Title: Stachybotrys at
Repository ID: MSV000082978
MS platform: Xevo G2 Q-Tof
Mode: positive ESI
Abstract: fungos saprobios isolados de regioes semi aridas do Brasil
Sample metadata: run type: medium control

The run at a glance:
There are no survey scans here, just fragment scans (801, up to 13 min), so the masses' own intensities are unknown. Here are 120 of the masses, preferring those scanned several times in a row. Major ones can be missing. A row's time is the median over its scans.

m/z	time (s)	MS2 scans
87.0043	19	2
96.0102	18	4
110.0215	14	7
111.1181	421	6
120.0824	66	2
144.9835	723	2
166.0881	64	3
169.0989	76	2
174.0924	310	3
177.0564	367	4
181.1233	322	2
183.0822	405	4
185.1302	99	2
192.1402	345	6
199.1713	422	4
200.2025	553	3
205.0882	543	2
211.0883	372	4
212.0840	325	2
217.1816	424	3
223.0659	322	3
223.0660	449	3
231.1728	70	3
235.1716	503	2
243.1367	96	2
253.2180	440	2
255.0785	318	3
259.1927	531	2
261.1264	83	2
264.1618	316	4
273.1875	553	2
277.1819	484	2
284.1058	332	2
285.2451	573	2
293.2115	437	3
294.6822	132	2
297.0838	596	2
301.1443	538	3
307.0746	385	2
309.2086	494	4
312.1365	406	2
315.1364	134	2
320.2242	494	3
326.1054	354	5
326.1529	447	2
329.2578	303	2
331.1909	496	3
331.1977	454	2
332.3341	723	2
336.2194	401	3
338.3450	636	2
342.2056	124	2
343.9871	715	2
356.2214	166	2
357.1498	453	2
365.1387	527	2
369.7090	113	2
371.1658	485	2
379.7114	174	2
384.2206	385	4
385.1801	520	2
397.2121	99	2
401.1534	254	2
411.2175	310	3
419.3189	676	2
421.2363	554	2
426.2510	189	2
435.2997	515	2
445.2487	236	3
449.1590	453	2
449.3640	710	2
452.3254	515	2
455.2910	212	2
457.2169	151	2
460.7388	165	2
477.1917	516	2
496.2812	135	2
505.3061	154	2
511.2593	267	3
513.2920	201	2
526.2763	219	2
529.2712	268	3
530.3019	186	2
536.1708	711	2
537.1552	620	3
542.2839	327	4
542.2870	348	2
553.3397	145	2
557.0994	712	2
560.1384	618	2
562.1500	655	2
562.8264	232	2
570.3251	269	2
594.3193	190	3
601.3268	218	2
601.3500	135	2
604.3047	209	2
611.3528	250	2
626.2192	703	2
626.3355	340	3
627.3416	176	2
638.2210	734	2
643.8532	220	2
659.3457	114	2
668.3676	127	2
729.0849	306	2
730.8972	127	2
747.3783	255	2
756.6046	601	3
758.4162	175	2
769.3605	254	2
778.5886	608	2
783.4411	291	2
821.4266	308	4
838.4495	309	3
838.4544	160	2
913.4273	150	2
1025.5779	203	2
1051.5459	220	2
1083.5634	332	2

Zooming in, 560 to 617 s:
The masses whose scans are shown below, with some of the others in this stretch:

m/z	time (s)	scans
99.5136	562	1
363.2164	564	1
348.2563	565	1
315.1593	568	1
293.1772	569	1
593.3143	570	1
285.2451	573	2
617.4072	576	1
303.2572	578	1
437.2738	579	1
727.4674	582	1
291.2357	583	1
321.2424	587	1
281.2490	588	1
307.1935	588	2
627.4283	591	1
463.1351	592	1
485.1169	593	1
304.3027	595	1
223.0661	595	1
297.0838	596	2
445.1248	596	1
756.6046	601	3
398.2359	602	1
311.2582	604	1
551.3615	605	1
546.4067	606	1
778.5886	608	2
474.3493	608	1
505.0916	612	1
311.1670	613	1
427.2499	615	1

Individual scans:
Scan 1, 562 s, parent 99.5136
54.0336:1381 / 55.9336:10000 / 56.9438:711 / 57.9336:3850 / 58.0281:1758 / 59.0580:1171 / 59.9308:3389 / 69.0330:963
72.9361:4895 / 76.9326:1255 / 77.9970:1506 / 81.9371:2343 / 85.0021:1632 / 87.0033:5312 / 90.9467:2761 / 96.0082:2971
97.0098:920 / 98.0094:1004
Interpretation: Formula: undetermined. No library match.

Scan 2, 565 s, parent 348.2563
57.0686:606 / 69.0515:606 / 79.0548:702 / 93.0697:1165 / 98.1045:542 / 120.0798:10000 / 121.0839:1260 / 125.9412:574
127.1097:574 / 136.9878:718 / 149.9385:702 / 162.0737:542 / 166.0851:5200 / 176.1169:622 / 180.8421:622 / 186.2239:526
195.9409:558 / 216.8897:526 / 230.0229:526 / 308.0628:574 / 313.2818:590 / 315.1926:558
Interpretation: Ion formula C21H34NO3+; adduct and structure open. (p = 1.00).
Peak assignments:
- 79.0548 C6H7+
- 93.0697 C7H9+
- 120.0798 C8H10N+
- 166.0851 C9H12NO2+

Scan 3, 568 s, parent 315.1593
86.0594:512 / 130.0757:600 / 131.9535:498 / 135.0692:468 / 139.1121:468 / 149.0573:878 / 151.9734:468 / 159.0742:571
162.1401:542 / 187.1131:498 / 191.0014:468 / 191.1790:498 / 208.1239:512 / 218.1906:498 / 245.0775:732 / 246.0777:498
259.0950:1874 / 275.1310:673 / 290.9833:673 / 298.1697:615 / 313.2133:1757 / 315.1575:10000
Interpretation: Best ion formula, uncertain: C17H24NaO4+.

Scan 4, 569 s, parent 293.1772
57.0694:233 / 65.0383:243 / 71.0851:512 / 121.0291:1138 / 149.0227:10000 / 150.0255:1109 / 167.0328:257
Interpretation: Likely formula C17H24O4 ([M+H]+, ion C17H25O4+). (p = 0.98). Likely class: Benzene and substituted derivatives.
Peak assignments:
- 71.0851 C5H11+
- 121.0291 C7H5O2+
- 149.0227 C8H5O3+
Possible structures for C17H24O4 [M+H]+ (probability):
- monoisononyl phthalate, CC(C)CCCCCCOC(=O)c1ccccc1C(=O)O, p=0.18
- 2-nonoxycarbonylbenzoic acid, CCCCCCCCCOC(=O)c1ccccc1C(=O)O, p=0.17
- none of these, p=0.65

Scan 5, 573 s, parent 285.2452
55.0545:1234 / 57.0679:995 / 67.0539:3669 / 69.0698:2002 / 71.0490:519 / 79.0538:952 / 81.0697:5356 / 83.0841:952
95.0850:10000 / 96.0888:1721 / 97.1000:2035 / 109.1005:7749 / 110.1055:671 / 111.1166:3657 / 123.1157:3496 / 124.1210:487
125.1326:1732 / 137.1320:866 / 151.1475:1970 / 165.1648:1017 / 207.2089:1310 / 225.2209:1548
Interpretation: Ion formula C17H33O3+; adduct and structure open. (p = 0.99).
Peak assignments:
- 55.0545 C4H7+
- 67.0539 C5H7+
- 69.0698 C5H9+
- 71.0490 C4H7O+
- 79.0538 C6H7+
- 81.0697 C6H9+
- 95.0850 C7H11+
- 97.1000 C7H13+
- 109.1005 C8H13+
- 111.1166 C8H15+
- 123.1157 C9H15+
- 125.1326 C9H17+
- 137.1320 C10H17+
- 151.1475 C11H19+
- 225.2209 C15H29O+ (C2H4O2 lost)

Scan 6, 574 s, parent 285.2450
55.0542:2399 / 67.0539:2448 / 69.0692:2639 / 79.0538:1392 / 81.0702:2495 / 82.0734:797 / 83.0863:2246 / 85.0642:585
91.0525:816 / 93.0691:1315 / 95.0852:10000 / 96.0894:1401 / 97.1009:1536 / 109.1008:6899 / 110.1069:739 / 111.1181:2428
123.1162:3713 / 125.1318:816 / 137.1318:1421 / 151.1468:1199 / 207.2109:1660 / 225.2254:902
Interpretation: Ion formula C17H33O3+; adduct and structure open. (p = 0.99).
Peak assignments:
- 55.0542 C4H7+
- 67.0539 C5H7+
- 69.0692 C5H9+
- 79.0538 C6H7+
- 81.0702 C6H9+
- 83.0863 C6H11+
- 85.0642 C5H9O+
- 93.0691 C7H9+
- 95.0852 C7H11+
- 97.1009 C7H13+
- 109.1008 C8H13+
- 123.1162 C9H15+
- 125.1318 C9H17+
- 137.1318 C10H17+
- 207.2109 C15H27+ (C2H6O3 lost)

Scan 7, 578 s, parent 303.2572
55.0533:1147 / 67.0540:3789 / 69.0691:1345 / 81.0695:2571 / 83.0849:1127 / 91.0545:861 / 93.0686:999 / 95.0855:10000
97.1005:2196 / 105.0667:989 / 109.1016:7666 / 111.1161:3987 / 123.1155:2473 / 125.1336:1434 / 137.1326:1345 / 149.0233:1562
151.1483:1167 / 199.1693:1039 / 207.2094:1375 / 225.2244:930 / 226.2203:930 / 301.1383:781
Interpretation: Best ion formula, uncertain: C17H35O4+. (p = 0.86).
Peak assignments:
- 55.0533 C4H7+
- 67.0540 C5H7+
- 69.0691 C5H9+
- 81.0695 C6H9+
- 83.0849 C6H11+
- 91.0545 C7H7+
- 95.0855 C7H11+
- 97.1005 C7H13+
- 109.1016 C8H13+
- 111.1161 C8H15+
- 137.1326 C10H17+
- 151.1483 C11H19+
- 199.1693 C12H23O2+
- 207.2094 C15H27+

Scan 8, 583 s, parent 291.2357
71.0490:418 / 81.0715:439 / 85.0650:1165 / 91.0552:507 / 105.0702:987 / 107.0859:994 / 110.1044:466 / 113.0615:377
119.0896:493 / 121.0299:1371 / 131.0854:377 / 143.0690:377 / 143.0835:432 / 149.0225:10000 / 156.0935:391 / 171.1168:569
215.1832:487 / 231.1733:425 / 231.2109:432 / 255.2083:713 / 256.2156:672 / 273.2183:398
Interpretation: Best ion formula, uncertain: C19H31O2+. Some main peaks are unassigned, so the spectrum may be mixed.

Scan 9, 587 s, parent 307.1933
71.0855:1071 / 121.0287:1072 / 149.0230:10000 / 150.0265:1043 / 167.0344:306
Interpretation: Likely formula C18H26O4 ([M+H]+, ion C18H27O4+). (p = 1.00).
Peak assignments:
- 71.0855 C5H11+
- 121.0287 C7H5O2+
- 149.0230 C8H5O3+
Possible structures for C18H26O4 [M+H]+ (probability):
- Dipentyl phthalate, CCCCCOC(=O)c1ccccc1C(=O)OCCCCC, p=0.29
- none of these, p=0.71

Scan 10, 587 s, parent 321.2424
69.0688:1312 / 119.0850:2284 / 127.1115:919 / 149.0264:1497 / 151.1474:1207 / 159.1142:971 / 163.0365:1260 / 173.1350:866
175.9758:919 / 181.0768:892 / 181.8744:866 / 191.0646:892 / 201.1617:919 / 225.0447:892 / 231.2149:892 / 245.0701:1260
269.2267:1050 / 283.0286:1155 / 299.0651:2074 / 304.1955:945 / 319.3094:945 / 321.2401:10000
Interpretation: Ion formula C18H34NaO3+; adduct and structure open. Another ion of the same compound would help confirm this.

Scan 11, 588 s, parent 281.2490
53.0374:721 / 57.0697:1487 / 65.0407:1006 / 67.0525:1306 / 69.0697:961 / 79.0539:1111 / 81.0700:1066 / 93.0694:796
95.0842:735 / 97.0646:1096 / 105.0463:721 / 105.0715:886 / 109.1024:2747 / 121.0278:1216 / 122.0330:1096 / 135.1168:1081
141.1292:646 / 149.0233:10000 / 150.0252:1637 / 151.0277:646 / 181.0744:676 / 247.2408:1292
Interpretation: Best ion formula, uncertain: C18H33O2+. Some main peaks are unassigned, so the spectrum may be mixed.

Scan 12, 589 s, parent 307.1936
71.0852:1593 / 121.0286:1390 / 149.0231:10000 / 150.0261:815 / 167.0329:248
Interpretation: Likely formula C18H26O4 ([M+H]+, ion C18H27O4+). (p = 0.91). Likely class: Benzene and substituted derivatives.
Peak assignments:
- 71.0852 C5H11+
- 121.0286 C7H5O2+
- 149.0231 C8H5O3+

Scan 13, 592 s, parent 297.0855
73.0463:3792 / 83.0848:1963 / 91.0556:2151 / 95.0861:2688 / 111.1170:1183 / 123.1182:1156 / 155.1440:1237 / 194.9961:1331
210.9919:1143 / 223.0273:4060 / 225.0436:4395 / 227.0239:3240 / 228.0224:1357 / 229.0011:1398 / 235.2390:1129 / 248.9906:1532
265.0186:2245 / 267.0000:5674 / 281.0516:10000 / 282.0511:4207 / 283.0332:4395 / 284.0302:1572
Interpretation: Fragments with one fitting formula: 95.0861 C7H11+, 83.0848 C6H11+. Formula: undetermined. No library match.

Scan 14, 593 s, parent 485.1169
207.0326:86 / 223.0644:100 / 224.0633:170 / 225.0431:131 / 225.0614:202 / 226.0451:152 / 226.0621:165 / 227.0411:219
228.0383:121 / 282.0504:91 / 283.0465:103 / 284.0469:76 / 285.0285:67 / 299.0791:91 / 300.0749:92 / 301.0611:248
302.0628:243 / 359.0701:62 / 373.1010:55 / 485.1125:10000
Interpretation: Reads as siloxane background ion. (p = 0.90)

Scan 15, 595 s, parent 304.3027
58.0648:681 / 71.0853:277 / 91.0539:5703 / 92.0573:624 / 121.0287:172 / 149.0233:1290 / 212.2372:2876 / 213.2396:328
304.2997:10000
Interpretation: [M]+ of C21H38N: Benzododecinium, CCCCCCCCCCCC[N+](C)(C)Cc1ccccc1, or an isomer much like it. (p = 0.94).
Peak assignments:
- 58.0648 C3H8N+
- 71.0853 C5H11+
- 91.0539 C7H7+
- 212.2372 C14H30N+ (C7H8 lost)
- 304.2997 C21H38N+ precursor

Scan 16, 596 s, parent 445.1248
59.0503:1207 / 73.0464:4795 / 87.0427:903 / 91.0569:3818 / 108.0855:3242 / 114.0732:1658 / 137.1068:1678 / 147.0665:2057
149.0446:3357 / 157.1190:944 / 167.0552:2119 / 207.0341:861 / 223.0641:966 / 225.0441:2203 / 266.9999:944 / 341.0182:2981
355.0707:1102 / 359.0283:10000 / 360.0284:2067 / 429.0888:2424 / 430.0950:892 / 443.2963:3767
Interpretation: Reads as siloxane background ion. (p = 0.69)

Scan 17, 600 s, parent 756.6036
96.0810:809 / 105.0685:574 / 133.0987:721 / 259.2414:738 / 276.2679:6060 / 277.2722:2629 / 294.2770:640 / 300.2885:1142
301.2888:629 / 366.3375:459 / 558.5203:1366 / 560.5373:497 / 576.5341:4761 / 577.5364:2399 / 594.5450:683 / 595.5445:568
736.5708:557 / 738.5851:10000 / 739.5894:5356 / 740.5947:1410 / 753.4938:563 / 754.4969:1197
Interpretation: Likely formula C43H81NO9 ([M+H]+, ion C43H82NO9+). (p = 0.97).
Peak assignments:
- 96.0810 C6H10N+
- 259.2414 C19H31+
- 276.2679 C19H34N+
- 294.2770 C19H36NO+
- 300.2885 C18H38NO2+
- 301.2888 C22H37+
- 366.3375 C23H44NO2+
- 560.5373 C37H70NO2+
- 576.5341 C37H70NO3+
- 577.5364 C41H69O+
- 594.5450 C37H72NO4+
- 595.5445 C41H71O2+
- 738.5851 C43H80NO8+ (H2O lost)

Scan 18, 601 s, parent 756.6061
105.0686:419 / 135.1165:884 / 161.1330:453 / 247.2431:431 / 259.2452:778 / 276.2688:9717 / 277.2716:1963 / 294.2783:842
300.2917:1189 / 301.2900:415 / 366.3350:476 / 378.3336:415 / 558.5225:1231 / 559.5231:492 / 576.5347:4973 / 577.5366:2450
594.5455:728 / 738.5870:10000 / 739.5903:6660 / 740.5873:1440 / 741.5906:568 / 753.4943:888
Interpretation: Likely formula C43H81NO9 ([M+H]+, ion C43H82NO9+). (p = 0.98). Likely class: Sphingolipids.
Peak assignments:
- 135.1165 C10H15+
- 161.1330 C12H17+
- 247.2431 C18H31+
- 276.2688 C19H34N+
- 294.2783 C19H36NO+
- 301.2900 C22H37+
- 366.3350 C23H44NO2+
- 378.3336 C24H44NO2+
- 558.5225 C37H68NO2+
- 576.5347 C37H70NO3+
- 594.5455 C37H72NO4+
- 738.5870 C43H80NO8+ (H2O lost)
- 739.5903 C43H81NO8+•

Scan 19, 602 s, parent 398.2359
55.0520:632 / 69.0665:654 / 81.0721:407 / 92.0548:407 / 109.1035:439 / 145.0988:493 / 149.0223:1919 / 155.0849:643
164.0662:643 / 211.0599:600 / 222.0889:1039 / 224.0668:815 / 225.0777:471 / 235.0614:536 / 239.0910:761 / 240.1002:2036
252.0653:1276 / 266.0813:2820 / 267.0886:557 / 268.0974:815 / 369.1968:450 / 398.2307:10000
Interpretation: Ion formula C24H32NO4+; adduct and structure open.

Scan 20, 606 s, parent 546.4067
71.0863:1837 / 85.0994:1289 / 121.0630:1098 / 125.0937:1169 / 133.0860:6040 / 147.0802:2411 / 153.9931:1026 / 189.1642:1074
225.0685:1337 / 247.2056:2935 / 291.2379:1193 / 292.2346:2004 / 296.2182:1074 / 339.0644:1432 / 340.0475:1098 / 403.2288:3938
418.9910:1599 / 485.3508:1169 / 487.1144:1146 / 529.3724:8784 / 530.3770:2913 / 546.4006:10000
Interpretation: Mass differences fit NH3 to 529.3724. Fragments with one fitting formula: 71.0863 C5H11+. Formula: undetermined. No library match.

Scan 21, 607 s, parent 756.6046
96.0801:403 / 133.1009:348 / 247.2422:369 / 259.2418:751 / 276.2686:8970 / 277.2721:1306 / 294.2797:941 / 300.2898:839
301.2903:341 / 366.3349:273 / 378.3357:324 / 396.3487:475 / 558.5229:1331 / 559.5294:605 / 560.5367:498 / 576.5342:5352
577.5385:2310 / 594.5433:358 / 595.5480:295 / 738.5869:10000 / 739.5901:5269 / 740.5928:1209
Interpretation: Likely formula C43H81NO9 ([M+H]+, ion C43H82NO9+). (p = 0.99).
Peak assignments:
- 96.0801 C6H10N+
- 259.2418 C19H31+
- 276.2686 C19H34N+
- 294.2797 C19H36NO+
- 300.2898 C18H38NO2+
- 396.3487 C24H46NO3+
- 558.5229 C37H68NO2+
- 559.5294 C34H71O5+
- 560.5367 C37H70NO2+
- 576.5342 C37H70NO3+
- 738.5869 C43H80NO8+ (H2O lost)
- 739.5901 C43H81NO8+•

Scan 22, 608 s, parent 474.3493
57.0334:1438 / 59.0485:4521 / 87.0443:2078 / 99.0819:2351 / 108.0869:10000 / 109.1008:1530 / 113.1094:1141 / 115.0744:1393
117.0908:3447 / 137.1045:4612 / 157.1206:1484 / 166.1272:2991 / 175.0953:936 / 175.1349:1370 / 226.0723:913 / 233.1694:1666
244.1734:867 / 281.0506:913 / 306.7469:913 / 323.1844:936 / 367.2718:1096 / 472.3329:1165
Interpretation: Fragments with one fitting formula: 109.1008 C8H13+, 87.0443 C4H7O2+, 59.0485 C3H7O+, 57.0334 C3H5O+. Formula: undetermined. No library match.

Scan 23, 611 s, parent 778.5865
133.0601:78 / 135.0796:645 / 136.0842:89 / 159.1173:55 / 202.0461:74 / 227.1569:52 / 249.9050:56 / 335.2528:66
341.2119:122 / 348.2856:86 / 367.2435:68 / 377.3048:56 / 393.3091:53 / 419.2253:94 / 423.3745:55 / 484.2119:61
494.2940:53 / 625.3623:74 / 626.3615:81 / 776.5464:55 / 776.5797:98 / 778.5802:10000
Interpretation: Probably HexCer 37:2;O3, C43H81NO9, as [M+Na]+. Another ion of the same compound would help confirm this. (p = 0.88).
Peak assignments:
- 135.0796 C9H11O+
- 159.1173 C12H15+
- 341.2119 C22H29O3+
- 348.2856 C20H39NNaO2+
- 778.5802 C43H81NNaO9+ precursor

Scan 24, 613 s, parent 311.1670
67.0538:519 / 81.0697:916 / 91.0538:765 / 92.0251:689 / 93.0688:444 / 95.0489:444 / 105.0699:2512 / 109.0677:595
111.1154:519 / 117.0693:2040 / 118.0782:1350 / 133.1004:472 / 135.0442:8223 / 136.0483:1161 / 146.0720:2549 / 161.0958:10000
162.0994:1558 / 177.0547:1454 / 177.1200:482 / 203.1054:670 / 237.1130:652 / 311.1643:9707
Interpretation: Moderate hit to Avobenzone, COc1ccc(C(=O)CC(=O)c2ccc(C(C)(C)C)cc2)cc1; C20H22O3 as [M+H]+. The formula is firmer than the structure.
Peak assignments:
- 91.0538 C7H7+
- 105.0699 C8H9+
- 117.0693 C9H9+
- 118.0782 C9H10+•
- 133.1004 C10H13+
- 135.0442 C8H7O2+
- 146.0720 C10H10O+•
- 161.0958 C11H13O+
- 177.0547 C10H9O3+
- 203.1054 C13H15O2+
- 311.1643 C20H23O3+ precursor

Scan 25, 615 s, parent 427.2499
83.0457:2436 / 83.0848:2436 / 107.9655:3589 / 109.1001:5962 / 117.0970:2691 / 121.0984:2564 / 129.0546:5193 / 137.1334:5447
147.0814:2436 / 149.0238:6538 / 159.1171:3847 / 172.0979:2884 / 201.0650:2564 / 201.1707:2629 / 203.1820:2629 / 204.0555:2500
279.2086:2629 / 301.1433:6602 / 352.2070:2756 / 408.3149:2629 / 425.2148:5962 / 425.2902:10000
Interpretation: Fragments with one fitting formula: 159.1171 C12H15+, 137.1334 C10H17+, 83.0848 C6H11+. Formula: undetermined. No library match.

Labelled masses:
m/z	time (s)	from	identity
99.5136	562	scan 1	not assigned
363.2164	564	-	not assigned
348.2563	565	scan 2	C21H34NO3+
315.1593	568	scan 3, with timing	probably [M+Na]+ of the molecule that gives 293.1772 (C17H24O4)
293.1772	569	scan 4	probably C17H24O4 [M+H]+
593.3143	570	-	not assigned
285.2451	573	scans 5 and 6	C17H33O3+
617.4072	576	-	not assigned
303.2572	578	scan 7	tentatively C17H35O4+
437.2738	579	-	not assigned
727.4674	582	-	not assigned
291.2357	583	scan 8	tentatively C19H31O2+ (the spectrum may be mixed)
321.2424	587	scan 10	probably C18H34NaO3+
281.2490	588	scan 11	tentatively C18H33O2+ (the spectrum may be mixed)
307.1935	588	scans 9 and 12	probably C18H26O4 [M+H]+
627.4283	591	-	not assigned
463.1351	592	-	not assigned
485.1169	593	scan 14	probably a siloxane background ion
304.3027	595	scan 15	Benzododecinium or an isomer, C21H38N [M]+, usually a lab contaminant
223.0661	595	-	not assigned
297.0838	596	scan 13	not assigned
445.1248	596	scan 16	probably a siloxane background ion
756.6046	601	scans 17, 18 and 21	probably C43H81NO9 [M+H]+
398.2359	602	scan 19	probably C24H32NO4+
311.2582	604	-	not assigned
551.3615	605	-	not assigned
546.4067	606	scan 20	not assigned
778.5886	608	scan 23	likely HexCer 37:2;O3, C43H81NO9 [M+Na]+
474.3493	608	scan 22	not assigned
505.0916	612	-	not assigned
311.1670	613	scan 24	tentatively Avobenzone or an isomer, C20H22O3 [M+H]+
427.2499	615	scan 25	not assigned

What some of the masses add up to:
- At 569 s, 2 masses probably come from one molecule, C17H24O4: 293.1772 [M+H]+ and 315.1593 [M+Na]+.